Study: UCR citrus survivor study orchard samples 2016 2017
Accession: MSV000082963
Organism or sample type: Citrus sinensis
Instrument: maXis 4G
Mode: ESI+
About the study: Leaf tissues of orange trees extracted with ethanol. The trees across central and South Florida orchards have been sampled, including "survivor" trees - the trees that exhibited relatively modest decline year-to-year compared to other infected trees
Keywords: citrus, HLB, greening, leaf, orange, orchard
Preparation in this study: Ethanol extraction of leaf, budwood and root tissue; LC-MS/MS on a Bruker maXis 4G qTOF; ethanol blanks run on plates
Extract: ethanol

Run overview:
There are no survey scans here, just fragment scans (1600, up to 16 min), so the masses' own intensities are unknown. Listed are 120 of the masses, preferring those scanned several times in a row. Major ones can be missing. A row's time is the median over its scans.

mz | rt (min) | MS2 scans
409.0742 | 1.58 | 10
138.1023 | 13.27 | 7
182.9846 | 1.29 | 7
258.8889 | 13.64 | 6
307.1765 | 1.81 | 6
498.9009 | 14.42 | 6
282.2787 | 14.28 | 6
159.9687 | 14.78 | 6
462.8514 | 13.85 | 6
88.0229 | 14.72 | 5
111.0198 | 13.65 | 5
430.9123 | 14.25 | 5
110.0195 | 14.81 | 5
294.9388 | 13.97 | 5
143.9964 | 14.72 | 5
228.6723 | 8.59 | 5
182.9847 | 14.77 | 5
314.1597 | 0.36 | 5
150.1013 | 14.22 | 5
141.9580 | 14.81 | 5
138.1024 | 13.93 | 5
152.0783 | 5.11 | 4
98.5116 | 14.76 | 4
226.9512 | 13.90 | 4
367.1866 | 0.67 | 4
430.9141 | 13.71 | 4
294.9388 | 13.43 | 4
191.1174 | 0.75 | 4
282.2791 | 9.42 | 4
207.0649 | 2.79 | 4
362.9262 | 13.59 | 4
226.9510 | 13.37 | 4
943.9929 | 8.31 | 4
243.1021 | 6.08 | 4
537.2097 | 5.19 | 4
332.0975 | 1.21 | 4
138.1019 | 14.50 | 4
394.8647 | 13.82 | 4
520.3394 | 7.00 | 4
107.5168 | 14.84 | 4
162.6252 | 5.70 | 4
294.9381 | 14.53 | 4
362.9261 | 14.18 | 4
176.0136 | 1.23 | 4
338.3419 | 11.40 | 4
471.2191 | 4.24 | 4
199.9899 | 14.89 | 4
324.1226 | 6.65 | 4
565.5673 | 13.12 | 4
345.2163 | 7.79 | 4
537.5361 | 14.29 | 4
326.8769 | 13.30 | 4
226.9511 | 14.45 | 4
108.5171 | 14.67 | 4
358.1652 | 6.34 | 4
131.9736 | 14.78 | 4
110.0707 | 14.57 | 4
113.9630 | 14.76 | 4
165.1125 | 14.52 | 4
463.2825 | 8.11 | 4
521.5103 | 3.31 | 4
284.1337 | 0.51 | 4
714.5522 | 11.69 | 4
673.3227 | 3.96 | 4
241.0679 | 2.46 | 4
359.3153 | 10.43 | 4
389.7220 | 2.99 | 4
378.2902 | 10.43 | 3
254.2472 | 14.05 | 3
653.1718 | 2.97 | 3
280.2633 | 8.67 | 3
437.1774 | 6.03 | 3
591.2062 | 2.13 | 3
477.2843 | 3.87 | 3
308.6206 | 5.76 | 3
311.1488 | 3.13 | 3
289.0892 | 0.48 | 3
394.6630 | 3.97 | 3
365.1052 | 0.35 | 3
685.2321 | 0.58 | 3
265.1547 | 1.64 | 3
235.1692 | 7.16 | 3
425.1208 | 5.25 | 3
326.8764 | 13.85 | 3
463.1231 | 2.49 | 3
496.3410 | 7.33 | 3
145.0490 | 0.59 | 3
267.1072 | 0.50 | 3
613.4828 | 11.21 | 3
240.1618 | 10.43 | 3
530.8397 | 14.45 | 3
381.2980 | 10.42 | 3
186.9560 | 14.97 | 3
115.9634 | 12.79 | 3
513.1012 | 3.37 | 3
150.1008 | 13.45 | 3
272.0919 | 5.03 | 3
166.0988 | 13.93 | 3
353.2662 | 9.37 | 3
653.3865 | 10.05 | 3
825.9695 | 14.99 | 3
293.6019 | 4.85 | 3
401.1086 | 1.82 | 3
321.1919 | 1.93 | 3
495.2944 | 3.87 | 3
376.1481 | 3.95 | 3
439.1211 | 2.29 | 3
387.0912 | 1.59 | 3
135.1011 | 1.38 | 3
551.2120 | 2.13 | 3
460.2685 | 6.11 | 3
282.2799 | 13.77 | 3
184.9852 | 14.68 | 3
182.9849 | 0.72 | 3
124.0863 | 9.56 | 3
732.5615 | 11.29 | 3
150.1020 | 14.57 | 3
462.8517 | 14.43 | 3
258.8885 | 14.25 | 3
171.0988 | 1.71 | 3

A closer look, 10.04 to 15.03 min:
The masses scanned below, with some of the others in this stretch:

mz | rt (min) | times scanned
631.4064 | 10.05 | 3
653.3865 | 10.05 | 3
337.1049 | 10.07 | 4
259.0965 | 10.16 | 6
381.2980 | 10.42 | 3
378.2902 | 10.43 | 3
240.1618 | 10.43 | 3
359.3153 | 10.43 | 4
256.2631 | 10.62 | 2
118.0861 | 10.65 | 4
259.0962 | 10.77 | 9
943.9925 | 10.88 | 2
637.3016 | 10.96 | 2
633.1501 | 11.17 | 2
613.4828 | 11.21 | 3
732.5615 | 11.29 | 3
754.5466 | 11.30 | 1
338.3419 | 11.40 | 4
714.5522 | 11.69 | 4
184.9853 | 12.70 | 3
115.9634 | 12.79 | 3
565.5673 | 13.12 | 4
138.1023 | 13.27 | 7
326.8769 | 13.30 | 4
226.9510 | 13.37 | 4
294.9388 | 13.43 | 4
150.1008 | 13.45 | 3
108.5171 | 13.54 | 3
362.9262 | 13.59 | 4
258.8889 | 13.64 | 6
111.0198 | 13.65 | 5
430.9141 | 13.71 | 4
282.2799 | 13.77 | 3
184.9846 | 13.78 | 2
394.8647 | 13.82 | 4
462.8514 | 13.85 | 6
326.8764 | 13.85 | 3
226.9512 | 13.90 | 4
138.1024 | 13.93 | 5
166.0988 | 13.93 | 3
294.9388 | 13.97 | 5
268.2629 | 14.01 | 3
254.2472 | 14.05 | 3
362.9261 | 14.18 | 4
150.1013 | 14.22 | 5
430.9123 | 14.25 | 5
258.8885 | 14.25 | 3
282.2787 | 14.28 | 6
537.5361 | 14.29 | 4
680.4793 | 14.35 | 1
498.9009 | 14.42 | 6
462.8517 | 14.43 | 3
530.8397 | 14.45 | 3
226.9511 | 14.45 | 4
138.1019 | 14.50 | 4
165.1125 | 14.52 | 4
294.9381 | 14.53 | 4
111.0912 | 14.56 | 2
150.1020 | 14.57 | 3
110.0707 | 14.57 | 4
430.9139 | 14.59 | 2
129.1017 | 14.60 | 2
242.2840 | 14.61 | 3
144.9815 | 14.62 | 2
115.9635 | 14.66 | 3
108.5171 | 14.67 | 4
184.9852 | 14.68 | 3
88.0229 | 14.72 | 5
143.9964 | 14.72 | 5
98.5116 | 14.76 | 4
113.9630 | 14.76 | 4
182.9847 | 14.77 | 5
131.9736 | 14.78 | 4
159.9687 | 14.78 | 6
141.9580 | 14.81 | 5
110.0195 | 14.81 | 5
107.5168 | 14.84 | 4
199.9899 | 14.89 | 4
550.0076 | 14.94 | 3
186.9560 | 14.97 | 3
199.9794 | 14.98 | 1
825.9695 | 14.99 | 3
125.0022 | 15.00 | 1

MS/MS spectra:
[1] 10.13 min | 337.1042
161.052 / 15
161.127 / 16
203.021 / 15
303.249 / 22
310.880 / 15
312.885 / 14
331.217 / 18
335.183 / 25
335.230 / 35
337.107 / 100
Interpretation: Ion formula probably C18H18NaO5+. This scan alone may not settle the call. Much of the strong signal is not assigned to this ion.

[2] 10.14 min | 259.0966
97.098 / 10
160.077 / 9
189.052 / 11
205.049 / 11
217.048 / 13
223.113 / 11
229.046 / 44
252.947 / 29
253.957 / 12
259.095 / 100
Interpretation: Ion formula probably C15H15O4+.

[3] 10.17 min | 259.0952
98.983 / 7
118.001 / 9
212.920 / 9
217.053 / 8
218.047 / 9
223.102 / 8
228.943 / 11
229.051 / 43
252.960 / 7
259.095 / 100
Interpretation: Composition C15H15O4+; not identified further. This scan alone may not settle the call.

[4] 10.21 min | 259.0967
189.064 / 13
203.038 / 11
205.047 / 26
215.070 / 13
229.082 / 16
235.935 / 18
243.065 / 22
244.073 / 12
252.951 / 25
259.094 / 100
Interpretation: Ion C15H15O4+, likely [M+H]+ of C15H14O4; structure open.

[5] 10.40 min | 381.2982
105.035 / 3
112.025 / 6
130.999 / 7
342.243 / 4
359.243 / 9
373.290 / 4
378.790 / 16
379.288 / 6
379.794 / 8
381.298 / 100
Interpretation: Composition C21H42NaO4+; not identified further. Another ion of the same compound would help confirm this.

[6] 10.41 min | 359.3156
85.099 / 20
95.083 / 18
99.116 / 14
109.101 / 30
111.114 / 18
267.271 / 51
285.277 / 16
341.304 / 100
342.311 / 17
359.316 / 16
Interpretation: Tentatively the lipid MG 18:0 (C21H42O4, [M+H]+). This scan alone may not settle the call. Confidence 0.52.
Annotated peaks: 359.316 = C21H43O4+ (precursor); 341.304 = C21H41O3+ (H2O lost); 285.277 = C18H37O2+ (C3H6O2 lost); 109.101 = C8H13+; 99.116 = C7H15+

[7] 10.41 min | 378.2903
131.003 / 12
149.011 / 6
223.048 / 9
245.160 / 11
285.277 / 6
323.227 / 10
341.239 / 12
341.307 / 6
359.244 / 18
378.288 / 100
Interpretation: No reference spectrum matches. Formula: undetermined.

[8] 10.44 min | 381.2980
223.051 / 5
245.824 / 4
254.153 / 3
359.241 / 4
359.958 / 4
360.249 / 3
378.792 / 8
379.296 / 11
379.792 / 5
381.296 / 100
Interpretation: Comes out with scan 6, and the two masses fit one molecule, C21H42O4, as [M+H]+ there and [M+Na]+ here. The ion is then C21H42NaO4+.

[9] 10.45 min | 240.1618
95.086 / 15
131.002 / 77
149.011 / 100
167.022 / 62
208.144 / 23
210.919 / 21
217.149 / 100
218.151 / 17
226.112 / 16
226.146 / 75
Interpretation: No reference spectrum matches. Formula: undetermined. By mass alone: 95.086 C7H11+.

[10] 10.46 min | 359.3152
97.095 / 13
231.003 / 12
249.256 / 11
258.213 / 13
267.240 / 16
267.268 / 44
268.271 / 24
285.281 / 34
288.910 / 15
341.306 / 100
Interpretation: Likely the lipid MG 18:0 (C21H42O4, [M+H]+). Confidence 0.75.
Annotated peaks: 341.306 = C21H41O3+ (H2O lost); 285.281 = C18H37O2+ (C3H6O2 lost); 267.268 = C18H35O+ (C3H8O3 lost); 249.256 = C18H33+

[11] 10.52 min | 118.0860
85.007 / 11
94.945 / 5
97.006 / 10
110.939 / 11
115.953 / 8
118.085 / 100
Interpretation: Composition C5H12NO2+; not identified further.

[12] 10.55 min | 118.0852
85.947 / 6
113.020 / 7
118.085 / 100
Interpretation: Ion formula probably C5H12NO2+. This scan alone may not settle the call.

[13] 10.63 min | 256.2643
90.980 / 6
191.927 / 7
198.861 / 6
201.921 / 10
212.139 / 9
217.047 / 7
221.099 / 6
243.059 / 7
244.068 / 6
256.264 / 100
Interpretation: Ion formula probably C16H34NO+. This scan alone may not settle the call.

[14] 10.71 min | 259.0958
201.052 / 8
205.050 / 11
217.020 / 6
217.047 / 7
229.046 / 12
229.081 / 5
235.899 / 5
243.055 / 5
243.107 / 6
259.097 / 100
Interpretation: Ion formula probably C15H15O4+.

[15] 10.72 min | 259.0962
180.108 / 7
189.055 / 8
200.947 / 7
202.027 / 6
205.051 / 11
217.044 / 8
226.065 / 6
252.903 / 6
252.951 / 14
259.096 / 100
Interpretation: Ion formula probably C15H15O4+.

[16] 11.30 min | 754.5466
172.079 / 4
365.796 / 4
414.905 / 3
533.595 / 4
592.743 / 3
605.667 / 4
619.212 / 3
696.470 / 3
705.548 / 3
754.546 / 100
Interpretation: Composition C40H77NNaO10+; not identified further. Another ion of the same compound would help confirm this.

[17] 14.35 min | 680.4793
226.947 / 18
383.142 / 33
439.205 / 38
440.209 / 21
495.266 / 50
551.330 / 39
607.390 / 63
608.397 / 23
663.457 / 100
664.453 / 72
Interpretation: Composition C42H67NO4P+; not identified further. Confidence 0.94.
Annotated peaks: 664.453 = C41H63NO4P+ (CH4 lost); 663.457 = C42H64O4P+ (NH3 lost); 607.390 = C38H56O4P+ (C4H11N lost); 551.330 = C34H48O4P+; 495.266 = C30H40O4P+; 439.205 = C26H32O4P+; 383.142 = C22H24O4P+

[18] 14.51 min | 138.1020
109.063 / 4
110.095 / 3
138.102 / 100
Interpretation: Ion C7H12N3+, likely [M+H]+ of C7H11N3; structure open. This scan alone may not settle the call. Confidence 0.85.

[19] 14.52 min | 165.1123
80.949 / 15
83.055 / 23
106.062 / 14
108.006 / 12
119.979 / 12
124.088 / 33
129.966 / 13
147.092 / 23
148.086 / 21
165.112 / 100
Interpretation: Ion formula probably C8H13N4+. This scan alone may not settle the call.

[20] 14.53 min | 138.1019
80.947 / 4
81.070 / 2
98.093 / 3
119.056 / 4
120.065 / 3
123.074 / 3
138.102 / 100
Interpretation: Ion formula probably C7H12N3+. This scan alone may not settle the call.

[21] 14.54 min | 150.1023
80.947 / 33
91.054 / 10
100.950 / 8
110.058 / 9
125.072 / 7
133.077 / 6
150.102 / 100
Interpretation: Ion C8H12N3+, likely [M+H]+ of C8H11N3; structure open.

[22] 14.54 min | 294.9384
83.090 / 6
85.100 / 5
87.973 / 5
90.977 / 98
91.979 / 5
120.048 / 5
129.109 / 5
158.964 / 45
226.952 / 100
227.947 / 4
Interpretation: Reads as salt cluster ion. Confidence 0.80.

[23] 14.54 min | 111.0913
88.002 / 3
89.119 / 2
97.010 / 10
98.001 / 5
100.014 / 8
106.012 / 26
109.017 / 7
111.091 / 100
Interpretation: Ion formula probably C6H11N2+. This scan alone may not settle the call.

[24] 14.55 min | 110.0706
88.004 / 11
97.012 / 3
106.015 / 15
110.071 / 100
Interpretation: Ion C5H8N3+, likely [M+H]+ of C5H7N3; structure open.

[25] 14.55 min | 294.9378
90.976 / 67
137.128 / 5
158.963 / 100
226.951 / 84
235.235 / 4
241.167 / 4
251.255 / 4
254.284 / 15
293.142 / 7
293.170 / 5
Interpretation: Reads as salt cluster ion. Confidence 0.97.

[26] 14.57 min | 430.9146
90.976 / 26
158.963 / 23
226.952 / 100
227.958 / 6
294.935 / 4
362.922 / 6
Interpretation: Reads as salt cluster ion. Confidence 0.80.

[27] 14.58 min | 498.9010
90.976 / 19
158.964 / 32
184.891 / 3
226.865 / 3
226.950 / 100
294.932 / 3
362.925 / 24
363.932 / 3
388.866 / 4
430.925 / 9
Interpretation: Reads as salt cluster ion. Confidence 0.80.

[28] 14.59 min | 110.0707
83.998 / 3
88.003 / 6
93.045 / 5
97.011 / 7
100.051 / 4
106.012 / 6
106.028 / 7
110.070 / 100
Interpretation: Ion formula probably C5H8N3+.

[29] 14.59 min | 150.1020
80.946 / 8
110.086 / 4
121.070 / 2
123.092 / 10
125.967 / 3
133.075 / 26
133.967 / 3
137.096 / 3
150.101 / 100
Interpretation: Ion C8H12N3+, likely [M+H]+ of C8H11N3; structure open. Confidence 0.87.
Annotated peaks: 150.101 = C8H12N3+ (precursor); 133.075 = C8H9N2+ (NH3 lost); 123.092 = C7H11N2+ (HCN lost)
Possible structures for C8H11N3 [M+H]+ (probability): 2-methanimidoyl-5-methylbenzene-1,3-diamine, Cc1cc(N)c(C=N)c(N)c1 20%; 1,2,3,4-tetrahydro-2,6-naphthyridin-3-amine, NC1Cc2cnccc2CN1 8%; 1,2,3,4-tetrahydroquinazolin-2-amine, NC1NCc2ccccc2N1 6%; 1-(5-ethylpyrazin-2-yl)ethenamine, C=C(N)c1cnc(CC)cn1 5%; none of these 61%

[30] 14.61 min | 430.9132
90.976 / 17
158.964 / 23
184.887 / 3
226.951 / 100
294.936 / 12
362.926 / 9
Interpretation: Reads as salt cluster ion. Confidence 0.80.

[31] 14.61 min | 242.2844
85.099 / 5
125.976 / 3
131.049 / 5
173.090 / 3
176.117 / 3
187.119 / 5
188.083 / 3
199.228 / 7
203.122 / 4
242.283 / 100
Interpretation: Composition C16H36N+; not identified further.

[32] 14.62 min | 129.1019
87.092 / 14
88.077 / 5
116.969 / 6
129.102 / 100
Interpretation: Composition C6H13N2O+; not identified further. This scan alone may not settle the call. Confidence 0.95.
Annotated peaks: 129.102 = C6H13N2O+ (precursor); 87.092 = C4H11N2+ (C2H2O lost)

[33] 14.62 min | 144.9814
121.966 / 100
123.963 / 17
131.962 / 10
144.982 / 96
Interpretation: Reads as inorganic or metal-containing ion. Confidence 0.80.

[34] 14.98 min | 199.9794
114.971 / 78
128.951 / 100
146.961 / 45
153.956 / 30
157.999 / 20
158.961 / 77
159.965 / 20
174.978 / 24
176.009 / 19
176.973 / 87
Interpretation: Reads as inorganic or metal-containing ion. This scan alone may not settle the call. Confidence 0.77.

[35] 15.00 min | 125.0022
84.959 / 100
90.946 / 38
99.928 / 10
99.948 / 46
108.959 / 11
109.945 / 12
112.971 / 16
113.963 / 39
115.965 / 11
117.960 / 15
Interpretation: Reads as inorganic or metal-containing ion. Confidence 0.80.

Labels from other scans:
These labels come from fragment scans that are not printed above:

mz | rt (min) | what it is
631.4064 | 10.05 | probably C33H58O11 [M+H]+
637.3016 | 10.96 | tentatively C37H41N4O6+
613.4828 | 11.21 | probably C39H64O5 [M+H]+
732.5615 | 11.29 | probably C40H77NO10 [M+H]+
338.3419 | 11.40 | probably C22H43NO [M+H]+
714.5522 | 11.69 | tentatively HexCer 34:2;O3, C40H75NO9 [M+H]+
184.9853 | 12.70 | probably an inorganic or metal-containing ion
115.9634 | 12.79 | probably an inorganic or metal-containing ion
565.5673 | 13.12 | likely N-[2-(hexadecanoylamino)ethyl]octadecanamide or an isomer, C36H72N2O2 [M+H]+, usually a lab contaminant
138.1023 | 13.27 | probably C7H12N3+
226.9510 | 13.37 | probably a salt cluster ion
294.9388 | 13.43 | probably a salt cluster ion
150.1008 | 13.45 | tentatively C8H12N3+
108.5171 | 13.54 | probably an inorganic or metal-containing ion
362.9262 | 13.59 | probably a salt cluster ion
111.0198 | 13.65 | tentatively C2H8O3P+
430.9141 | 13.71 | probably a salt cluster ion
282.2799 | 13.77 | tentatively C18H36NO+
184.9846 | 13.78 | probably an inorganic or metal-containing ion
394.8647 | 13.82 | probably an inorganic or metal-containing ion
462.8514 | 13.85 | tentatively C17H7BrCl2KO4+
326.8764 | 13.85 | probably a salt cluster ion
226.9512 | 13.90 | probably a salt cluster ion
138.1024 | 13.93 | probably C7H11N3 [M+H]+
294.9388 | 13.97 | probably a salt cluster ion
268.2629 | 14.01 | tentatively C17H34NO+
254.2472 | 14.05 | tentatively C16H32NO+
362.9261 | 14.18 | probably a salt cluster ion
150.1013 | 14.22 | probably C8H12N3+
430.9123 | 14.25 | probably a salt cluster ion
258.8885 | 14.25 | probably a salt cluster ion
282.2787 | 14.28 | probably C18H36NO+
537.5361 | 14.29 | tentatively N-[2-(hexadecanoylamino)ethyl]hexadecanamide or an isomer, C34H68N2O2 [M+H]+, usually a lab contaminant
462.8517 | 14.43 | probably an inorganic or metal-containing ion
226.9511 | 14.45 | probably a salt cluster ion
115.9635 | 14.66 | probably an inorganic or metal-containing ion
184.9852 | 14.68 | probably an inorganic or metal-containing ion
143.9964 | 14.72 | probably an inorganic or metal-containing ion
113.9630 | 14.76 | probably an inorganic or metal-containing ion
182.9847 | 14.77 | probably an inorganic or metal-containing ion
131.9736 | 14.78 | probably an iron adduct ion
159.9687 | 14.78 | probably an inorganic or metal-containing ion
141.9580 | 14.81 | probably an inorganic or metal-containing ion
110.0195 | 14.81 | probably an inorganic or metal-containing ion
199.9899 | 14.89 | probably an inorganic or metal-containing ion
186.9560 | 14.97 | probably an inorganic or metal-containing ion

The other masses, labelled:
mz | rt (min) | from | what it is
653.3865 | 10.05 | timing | probably [M+Na]+ of the molecule that gives 631.4064 (C33H58O11)
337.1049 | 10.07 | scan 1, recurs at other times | tentatively C18H18NaO5+ (the spectrum may be mixed) (perhaps background, or a peak's tail)
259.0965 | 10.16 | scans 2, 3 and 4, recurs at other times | probably C15H14O4 [M+H]+ (perhaps background, or a peak's tail)
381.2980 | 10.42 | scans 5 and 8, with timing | probably [M+Na]+ of the molecule that gives 359.3153 (likely MG 18:0)
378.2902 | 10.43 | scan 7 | unlabelled
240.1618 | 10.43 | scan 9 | unlabelled
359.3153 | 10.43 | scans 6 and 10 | likely MG 18:0, C21H42O4 [M+H]+
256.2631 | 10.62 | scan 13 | tentatively C16H34NO+
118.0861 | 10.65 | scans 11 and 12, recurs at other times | probably C5H12NO2+ (perhaps background, or a peak's tail)
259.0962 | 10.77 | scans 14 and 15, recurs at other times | tentatively C15H15O4+ (perhaps background, or a peak's tail)
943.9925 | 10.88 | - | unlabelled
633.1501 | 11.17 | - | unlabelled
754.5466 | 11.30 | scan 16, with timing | probably [M+Na]+ of the molecule that gives 732.5615 (C40H77NO10)
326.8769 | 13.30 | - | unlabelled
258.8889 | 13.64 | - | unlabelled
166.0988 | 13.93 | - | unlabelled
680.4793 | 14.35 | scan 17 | C42H67NO4P+
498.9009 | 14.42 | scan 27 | probably a salt cluster ion
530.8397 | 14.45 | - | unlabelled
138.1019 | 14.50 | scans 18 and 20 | probably C7H11N3 [M+H]+
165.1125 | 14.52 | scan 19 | tentatively C8H13N4+
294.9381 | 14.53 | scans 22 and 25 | probably a salt cluster ion
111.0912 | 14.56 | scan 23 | tentatively C6H11N2+
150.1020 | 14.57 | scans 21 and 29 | probably C8H11N3 [M+H]+
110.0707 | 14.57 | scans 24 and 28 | probably C5H7N3 [M+H]+
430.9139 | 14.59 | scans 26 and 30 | probably a salt cluster ion
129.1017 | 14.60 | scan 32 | probably C6H13N2O+
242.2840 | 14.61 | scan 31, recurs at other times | probably C16H36N+ (perhaps background, or a peak's tail)
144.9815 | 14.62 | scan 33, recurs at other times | probably an inorganic or metal-containing ion (perhaps background, or a peak's tail)
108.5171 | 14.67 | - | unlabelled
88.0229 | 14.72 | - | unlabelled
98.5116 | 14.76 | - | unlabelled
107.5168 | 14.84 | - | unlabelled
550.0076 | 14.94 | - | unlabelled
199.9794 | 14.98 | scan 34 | probably an inorganic or metal-containing ion
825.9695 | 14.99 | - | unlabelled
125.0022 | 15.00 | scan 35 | probably an inorganic or metal-containing ion

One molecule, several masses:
- At 10.05 min, 2 masses probably come from one molecule, C33H58O11: 631.4064 [M+H]+ and 653.3865 [M+Na]+.
- At 10.43 min, 2 masses probably come from one molecule, likely MG 18:0 (C21H42O4): 359.3153 [M+H]+ and 381.2980 [M+Na]+.
- At 11.29 min, 2 masses probably come from one molecule, C40H77NO10: 732.5615 [M+H]+ and 754.5466 [M+Na]+.